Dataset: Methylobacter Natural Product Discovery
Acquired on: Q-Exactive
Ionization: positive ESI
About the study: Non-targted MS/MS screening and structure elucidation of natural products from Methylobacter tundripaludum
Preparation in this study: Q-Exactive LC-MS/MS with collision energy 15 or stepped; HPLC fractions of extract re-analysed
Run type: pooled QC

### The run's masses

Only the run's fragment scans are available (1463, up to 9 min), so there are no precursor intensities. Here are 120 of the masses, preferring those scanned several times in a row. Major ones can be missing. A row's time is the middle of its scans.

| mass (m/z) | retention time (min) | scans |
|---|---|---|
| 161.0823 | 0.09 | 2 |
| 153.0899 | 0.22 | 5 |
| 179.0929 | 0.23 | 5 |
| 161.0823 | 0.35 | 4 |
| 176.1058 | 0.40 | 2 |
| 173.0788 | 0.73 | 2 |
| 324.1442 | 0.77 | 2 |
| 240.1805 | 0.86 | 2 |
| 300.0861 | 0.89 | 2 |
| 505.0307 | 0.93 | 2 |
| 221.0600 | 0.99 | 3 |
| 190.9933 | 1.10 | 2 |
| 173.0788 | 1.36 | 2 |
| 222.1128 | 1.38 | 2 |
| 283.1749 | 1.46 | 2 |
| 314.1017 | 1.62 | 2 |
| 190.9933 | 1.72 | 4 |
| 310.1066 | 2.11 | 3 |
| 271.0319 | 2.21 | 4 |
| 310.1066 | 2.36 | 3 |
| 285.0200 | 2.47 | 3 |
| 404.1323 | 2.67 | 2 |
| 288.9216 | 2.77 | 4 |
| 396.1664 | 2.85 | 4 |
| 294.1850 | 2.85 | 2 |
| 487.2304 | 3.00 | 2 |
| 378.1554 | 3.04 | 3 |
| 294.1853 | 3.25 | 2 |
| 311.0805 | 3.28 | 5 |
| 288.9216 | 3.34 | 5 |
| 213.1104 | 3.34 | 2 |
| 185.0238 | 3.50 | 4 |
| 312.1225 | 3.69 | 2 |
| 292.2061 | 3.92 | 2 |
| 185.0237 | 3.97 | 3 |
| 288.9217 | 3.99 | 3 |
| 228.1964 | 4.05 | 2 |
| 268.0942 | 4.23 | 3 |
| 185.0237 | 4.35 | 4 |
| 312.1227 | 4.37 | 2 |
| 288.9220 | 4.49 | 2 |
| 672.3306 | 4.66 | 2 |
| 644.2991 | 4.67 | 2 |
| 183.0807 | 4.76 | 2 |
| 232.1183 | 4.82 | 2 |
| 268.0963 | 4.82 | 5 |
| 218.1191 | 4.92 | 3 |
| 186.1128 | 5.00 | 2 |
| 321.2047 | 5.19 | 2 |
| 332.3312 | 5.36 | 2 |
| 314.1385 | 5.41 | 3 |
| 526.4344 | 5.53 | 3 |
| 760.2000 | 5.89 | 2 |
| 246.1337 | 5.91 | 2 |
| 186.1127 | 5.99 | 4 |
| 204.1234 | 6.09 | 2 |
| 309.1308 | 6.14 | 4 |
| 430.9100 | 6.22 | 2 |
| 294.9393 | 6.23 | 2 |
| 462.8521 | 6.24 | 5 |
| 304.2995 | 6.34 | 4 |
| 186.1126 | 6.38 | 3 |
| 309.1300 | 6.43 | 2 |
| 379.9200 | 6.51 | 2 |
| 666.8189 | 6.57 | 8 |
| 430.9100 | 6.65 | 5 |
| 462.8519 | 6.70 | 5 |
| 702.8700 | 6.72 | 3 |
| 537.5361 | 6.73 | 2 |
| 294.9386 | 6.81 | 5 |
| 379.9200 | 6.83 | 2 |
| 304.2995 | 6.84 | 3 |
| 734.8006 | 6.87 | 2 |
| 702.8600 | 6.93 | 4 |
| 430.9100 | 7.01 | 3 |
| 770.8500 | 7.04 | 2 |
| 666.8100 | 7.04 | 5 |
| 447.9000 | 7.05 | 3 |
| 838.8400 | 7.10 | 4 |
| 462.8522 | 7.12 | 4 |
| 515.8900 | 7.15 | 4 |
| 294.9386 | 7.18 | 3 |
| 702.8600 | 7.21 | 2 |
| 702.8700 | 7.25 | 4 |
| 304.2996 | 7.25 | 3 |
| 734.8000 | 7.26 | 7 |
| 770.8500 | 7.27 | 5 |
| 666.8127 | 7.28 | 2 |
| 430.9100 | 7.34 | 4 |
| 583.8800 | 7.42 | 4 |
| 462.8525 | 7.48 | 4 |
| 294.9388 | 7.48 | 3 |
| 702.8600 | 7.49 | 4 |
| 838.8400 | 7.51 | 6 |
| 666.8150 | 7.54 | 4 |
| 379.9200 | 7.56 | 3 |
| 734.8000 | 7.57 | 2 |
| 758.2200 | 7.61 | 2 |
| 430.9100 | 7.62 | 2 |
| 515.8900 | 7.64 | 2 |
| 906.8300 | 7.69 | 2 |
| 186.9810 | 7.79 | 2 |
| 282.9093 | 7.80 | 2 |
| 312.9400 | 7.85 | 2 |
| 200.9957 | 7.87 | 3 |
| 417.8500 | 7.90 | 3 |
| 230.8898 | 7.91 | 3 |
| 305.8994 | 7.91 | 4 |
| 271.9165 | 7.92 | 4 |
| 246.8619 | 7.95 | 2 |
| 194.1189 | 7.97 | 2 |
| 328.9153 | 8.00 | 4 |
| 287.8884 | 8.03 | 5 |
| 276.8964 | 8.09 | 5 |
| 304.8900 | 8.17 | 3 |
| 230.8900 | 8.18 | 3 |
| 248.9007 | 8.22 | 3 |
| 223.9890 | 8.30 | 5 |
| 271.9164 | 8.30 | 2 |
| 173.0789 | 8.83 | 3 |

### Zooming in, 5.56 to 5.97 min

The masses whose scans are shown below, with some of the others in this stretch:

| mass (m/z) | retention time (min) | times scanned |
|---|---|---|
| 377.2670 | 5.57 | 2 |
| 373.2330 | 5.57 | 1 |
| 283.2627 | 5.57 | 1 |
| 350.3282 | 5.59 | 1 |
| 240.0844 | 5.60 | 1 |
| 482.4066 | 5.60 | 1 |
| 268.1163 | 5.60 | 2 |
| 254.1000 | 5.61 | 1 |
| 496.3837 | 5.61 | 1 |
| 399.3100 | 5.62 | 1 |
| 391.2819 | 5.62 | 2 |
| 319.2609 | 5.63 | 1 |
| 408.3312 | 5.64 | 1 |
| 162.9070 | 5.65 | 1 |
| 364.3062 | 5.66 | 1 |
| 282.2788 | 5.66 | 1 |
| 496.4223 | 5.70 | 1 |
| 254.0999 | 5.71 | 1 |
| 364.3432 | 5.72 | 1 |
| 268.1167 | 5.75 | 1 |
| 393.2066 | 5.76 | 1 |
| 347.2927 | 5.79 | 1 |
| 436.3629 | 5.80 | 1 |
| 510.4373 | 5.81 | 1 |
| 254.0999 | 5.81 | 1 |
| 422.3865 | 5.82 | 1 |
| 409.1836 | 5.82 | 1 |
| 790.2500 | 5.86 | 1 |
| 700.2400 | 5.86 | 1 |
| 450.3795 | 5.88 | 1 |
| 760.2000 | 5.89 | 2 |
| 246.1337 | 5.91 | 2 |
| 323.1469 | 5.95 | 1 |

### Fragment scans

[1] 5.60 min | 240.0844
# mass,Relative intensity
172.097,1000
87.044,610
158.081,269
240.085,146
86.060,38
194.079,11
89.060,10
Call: Ranked ion formulas (unconfirmed): C9H15NNaO5+ 0.16.

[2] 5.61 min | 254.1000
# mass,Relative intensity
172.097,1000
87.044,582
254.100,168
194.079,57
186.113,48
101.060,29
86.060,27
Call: [M+Na]+ of C10H17NO5; best candidate, uncertain: 2-[acetyl(2-acetyloxyethyl)amino]ethyl acetate, CC(=O)OCCN(CCOC(C)=O)C(C)=O. (p = 0.65).
Possible structures for C10H17NO5 [M+Na]+ (probability): 2-[acetyl(2-acetyloxyethyl)amino]ethyl acetate, CC(=O)OCCN(CCOC(C)=O)C(C)=O 0.65; none of these 0.35
Peaks: 254.100 precursor; 194.079 C8H13NNaO3+; 186.113 C9H16NO3+; 172.097 C8H14NO3+; 87.044 C4H7O2+

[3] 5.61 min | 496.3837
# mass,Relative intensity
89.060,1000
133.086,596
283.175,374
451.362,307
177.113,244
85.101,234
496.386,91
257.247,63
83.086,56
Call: C25H54NO8+; most likely C25H50O8 as [M+NH4]+. No structure assigned. (p = 0.75).
Possible structures for C25H50O8 [M+NH4]+ (probability): CCCCCCCCCCCCOCCOCCOCCOCCOCCOCCOC=O (in silico) 0.16; none of these 0.84
Peaks: 496.386 precursor; 451.362 C24H51O7+; 283.175 C12H27O7+; 257.247 C16H33O2+; 177.113 C8H17O4+; 133.086 C6H13O3+; 89.060 C4H9O2+; 85.101 C6H13+; 83.086 C6H11+

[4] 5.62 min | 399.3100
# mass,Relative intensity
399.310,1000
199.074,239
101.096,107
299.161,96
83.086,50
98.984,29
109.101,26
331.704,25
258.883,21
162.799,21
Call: Not annotated.

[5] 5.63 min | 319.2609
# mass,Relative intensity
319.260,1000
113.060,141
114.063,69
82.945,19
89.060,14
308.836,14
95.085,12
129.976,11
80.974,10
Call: Best ion formula, uncertain: C19H36NaO2+. Another ion of the same compound would help confirm this. (p = 0.74).
Peaks: 319.260 precursor; 113.060 C6H9O2+; 95.085 C7H11+

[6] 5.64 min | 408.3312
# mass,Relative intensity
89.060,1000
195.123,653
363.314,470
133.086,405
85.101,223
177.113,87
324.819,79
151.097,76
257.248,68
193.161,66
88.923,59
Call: Tentatively 2-[2-[2-(2-dodecoxyethoxy)ethoxy]ethoxy]ethyl formate, CCCCCCCCCCCCOCCOCCOCCOCCOC=O or a related isomer (C21H42O6, [M+NH4]+). (p = 0.56).
Peaks: 257.248 C16H33O2+; 195.123 C8H19O5+; 151.097 C6H15O4+; 85.101 C6H13+

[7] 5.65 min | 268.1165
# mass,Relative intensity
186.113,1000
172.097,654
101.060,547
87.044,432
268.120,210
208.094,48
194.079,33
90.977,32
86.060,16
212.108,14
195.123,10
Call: Ranked ion formulas (unconfirmed): C13H18NO5+ 0.24.

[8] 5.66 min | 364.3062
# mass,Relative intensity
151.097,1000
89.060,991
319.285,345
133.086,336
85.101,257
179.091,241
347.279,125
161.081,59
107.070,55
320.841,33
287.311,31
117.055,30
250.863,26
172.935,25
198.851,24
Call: Tentatively 2-[2-(2-dodecoxyethoxy)ethoxy]ethyl formate, CCCCCCCCCCCCOCCOCCOCCOC=O or a related isomer (C19H38O5, [M+NH4]+). (p = 0.60).
Peaks: 347.279 C19H39O5+; 319.285 C18H39O4+; 179.091 C7H15O5+; 161.081 C7H13O4+; 151.097 C6H15O4+; 107.070 C4H11O3+; 85.101 C6H13+

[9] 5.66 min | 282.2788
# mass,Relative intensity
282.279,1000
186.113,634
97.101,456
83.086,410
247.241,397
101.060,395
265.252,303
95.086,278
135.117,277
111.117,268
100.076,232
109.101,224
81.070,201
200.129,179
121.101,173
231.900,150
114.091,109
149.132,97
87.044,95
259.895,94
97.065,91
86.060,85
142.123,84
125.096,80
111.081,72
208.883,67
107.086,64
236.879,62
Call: The ion is C18H36NO+. (p = 1.00).
Peaks: 282.279 precursor; 265.252 C18H33O+; 247.241 C18H31+; 149.132 C11H17+; 142.123 C8H16NO+; 135.117 C10H15+; 125.096 C8H13O+; 121.101 C9H13+; 114.091 C6H12NO+; 111.117 C8H15+; 111.081 C7H11O+; 109.101 C8H13+; 107.086 C8H11+; 100.076 C5H10NO+; 97.101 C7H13+; 97.065 C6H9O+; 95.086 C7H11+; 86.060 C4H8NO+; 83.086 C6H11+; 81.070 C6H9+

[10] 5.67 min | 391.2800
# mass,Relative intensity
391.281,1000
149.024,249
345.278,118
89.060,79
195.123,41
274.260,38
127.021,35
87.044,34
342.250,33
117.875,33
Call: Not annotated.

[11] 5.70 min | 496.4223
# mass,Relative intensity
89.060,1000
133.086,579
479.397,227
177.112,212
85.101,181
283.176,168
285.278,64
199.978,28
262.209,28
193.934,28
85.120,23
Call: Best ion formula, uncertain: C26H58NO7+. The call may need more than this one scan. (p = 0.59).
Possible structures for C26H54O7 [M+NH4]+ (probability): 3,6,9,12,15,18-Hexaoxadotriacontan-1-ol, CCCCCCCCCCCCCCOCCOCCOCCOCCOCCOCCO 0.20; none of these 0.80
Peaks: 479.397 C26H55O7+; 283.176 C12H27O7+; 85.101 C6H13+

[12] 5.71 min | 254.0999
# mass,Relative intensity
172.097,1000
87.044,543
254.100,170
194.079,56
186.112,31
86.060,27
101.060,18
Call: [M+Na]+ of C10H17NO5; best candidate, uncertain: 2-[acetyl(2-acetyloxyethyl)amino]ethyl acetate, CC(=O)OCCN(CCOC(C)=O)C(C)=O. (p = 0.65).
Possible structures for C10H17NO5 [M+Na]+ (probability): 2-[acetyl(2-acetyloxyethyl)amino]ethyl acetate, CC(=O)OCCN(CCOC(C)=O)C(C)=O 0.65; none of these 0.35
Peaks: 254.100 precursor; 194.079 C8H13NNaO3+; 172.097 C8H14NO3+; 87.044 C4H7O2+

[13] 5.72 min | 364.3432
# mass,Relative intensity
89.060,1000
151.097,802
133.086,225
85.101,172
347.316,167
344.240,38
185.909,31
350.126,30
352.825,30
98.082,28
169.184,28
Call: Tentatively 2-[2-(2-tetradecoxyethoxy)ethoxy]ethanol, CCCCCCCCCCCCCCOCCOCCOCCO or a related isomer (C20H42O4, [M+NH4]+). (p = 0.61).
Peaks: 347.316 C20H43O4+; 151.097 C6H15O4+; 85.101 C6H13+

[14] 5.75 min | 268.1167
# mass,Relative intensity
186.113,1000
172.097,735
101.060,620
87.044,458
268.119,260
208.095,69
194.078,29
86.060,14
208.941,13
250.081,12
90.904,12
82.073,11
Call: Ranked ion formulas (unconfirmed): C13H18NO5+ 0.34.

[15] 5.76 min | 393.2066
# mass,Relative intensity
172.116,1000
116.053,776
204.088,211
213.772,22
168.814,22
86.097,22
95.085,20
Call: C18H37N2OS3+; most likely C18H36N2OS3 as [M+H]+. No structure assigned. (p = 0.76).
Possible structures for C18H36N2OS3 [M+H]+ (probability): CCCCN(CCCC)C(=O)SSC(=S)N(CCCC)CCCC (in silico) 0.10; CCCCN(CCCC)C(=S)S(=O)C(=S)N(CCCC)CCCC (in silico) 0.05; none of these 0.85
Peaks: 204.088 C9H18NS2+; 172.116 C9H18NS+; 116.053 C5H10NS+

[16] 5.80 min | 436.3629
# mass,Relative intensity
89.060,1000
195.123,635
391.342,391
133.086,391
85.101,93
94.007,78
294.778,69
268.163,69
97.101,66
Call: C23H50NO6+; most likely C23H46O6 as [M+NH4]+. No structure assigned. (p = 0.79). Class: Carboxylic acids and derivatives.
Possible structures for C23H46O6 [M+NH4]+ (probability): CCCCCCCCCCCCCCOCCOCCOCCOCCOC=O (in silico) 0.14; none of these 0.86
Peaks: 391.342 C22H47O5+; 195.123 C8H19O5+; 97.101 C7H13+; 85.101 C6H13+

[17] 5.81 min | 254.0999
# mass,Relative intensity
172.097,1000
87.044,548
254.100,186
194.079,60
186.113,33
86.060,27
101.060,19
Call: [M+Na]+ of C10H17NO5; best candidate, uncertain: 2-[acetyl(2-acetyloxyethyl)amino]ethyl acetate, CC(=O)OCCN(CCOC(C)=O)C(C)=O. (p = 0.65).
Possible structures for C10H17NO5 [M+Na]+ (probability): 2-[acetyl(2-acetyloxyethyl)amino]ethyl acetate, CC(=O)OCCN(CCOC(C)=O)C(C)=O 0.65; none of these 0.35
Peaks: 254.100 precursor; 194.079 C8H13NNaO3+; 172.097 C8H14NO3+; 87.044 C4H7O2+

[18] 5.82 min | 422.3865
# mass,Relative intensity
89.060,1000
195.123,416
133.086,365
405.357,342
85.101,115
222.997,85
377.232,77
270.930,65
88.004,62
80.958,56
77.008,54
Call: Tentatively 2-[2-[2-(2-pentadecoxyethoxy)ethoxy]ethoxy]ethanol, CCCCCCCCCCCCCCCOCCOCCOCCOCCO or a related isomer (C23H48O5, [M+NH4]+). (p = 0.68). Class: Organooxygen compounds.
Peaks: 405.357 C23H49O5+; 195.123 C8H19O5+; 85.101 C6H13+

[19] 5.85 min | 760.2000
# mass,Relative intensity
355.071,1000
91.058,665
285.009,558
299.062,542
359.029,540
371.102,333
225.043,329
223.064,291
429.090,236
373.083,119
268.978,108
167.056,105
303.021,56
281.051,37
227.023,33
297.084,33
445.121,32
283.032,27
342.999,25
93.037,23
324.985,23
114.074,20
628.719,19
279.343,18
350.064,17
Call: Reads as siloxane background ion. (p = 0.95)

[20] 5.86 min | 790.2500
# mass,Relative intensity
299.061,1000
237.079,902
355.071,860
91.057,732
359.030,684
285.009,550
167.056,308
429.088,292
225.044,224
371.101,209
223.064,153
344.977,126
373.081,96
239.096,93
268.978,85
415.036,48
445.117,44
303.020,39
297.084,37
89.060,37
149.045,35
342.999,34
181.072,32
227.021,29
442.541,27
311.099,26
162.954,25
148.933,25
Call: Reads as siloxane background ion. (p = 0.95)

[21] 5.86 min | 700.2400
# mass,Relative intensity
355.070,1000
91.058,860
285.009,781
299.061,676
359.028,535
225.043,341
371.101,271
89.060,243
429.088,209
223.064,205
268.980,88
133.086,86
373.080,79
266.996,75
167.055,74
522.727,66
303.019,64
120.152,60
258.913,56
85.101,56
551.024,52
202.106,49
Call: Reads as siloxane background ion. (p = 0.95)

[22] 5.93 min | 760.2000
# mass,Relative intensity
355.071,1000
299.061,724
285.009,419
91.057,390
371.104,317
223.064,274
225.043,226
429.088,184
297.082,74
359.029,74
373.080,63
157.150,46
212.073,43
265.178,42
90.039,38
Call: Reads as siloxane background ion. (p = 0.95)

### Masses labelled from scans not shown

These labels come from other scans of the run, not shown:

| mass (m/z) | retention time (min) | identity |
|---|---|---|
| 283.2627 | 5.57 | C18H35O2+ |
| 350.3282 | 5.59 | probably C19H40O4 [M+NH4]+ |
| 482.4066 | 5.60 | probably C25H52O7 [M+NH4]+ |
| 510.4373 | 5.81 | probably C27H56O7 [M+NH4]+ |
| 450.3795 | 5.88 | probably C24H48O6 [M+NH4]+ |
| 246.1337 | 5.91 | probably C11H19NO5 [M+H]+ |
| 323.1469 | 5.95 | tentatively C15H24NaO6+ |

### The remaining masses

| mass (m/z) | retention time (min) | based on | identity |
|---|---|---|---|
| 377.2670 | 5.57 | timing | probably [M+2Na-H]+ of the molecule that gives 350.3282 (C19H40O4) |
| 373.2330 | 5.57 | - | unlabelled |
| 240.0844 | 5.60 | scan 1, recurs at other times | unlabelled (perhaps background, or a peak's tail) |
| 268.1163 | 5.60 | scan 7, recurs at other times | unlabelled (perhaps background, or a peak's tail) |
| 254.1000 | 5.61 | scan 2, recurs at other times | tentatively 2-[acetyl(2-acetyloxyethyl)amino]ethyl acetate, C10H17NO5 [M+Na]+, usually a lab contaminant (perhaps background, or a peak's tail) |
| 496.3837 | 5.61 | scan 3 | probably C25H50O8 [M+NH4]+ |
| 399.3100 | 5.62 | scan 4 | unlabelled |
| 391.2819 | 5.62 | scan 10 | unlabelled |
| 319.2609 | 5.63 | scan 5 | tentatively C19H36NaO2+ |
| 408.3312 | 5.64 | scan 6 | tentatively 2-[2-[2-(2-dodecoxyethoxy)ethoxy]ethoxy]ethyl formate or an isomer, C21H42O6 [M+NH4]+, usually a lab contaminant |
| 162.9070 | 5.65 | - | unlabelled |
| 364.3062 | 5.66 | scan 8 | tentatively 2-[2-(2-dodecoxyethoxy)ethoxy]ethyl formate or an isomer, C19H38O5 [M+NH4]+, usually a lab contaminant |
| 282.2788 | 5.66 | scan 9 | C18H36NO+ |
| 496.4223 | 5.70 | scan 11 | tentatively C26H58NO7+ |
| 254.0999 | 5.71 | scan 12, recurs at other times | tentatively 2-[acetyl(2-acetyloxyethyl)amino]ethyl acetate, C10H17NO5 [M+Na]+, usually a lab contaminant (perhaps background, or a peak's tail) |
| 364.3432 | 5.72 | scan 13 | tentatively 2-[2-(2-tetradecoxyethoxy)ethoxy]ethanol or an isomer, C20H42O4 [M+NH4]+, usually a lab contaminant |
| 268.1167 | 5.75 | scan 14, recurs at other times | unlabelled (perhaps background, or a peak's tail) |
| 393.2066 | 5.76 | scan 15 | probably C18H36N2OS3 [M+H]+ |
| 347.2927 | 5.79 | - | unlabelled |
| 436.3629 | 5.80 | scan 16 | probably C23H46O6 [M+NH4]+ |
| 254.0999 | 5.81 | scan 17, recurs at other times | tentatively 2-[acetyl(2-acetyloxyethyl)amino]ethyl acetate, C10H17NO5 [M+Na]+, usually a lab contaminant (perhaps background, or a peak's tail) |
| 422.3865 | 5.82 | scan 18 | tentatively 2-[2-[2-(2-pentadecoxyethoxy)ethoxy]ethoxy]ethanol or an isomer, C23H48O5 [M+NH4]+, usually a lab contaminant |
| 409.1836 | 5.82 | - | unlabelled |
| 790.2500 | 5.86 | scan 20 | probably a siloxane background ion |
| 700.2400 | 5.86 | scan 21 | probably a siloxane background ion |
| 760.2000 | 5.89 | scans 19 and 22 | probably a siloxane background ion |

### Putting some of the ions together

- At 5.59 min, 2 masses probably come from one molecule, C19H40O4: 350.3282 [M+NH4]+ and 377.2670 [M+2Na-H]+.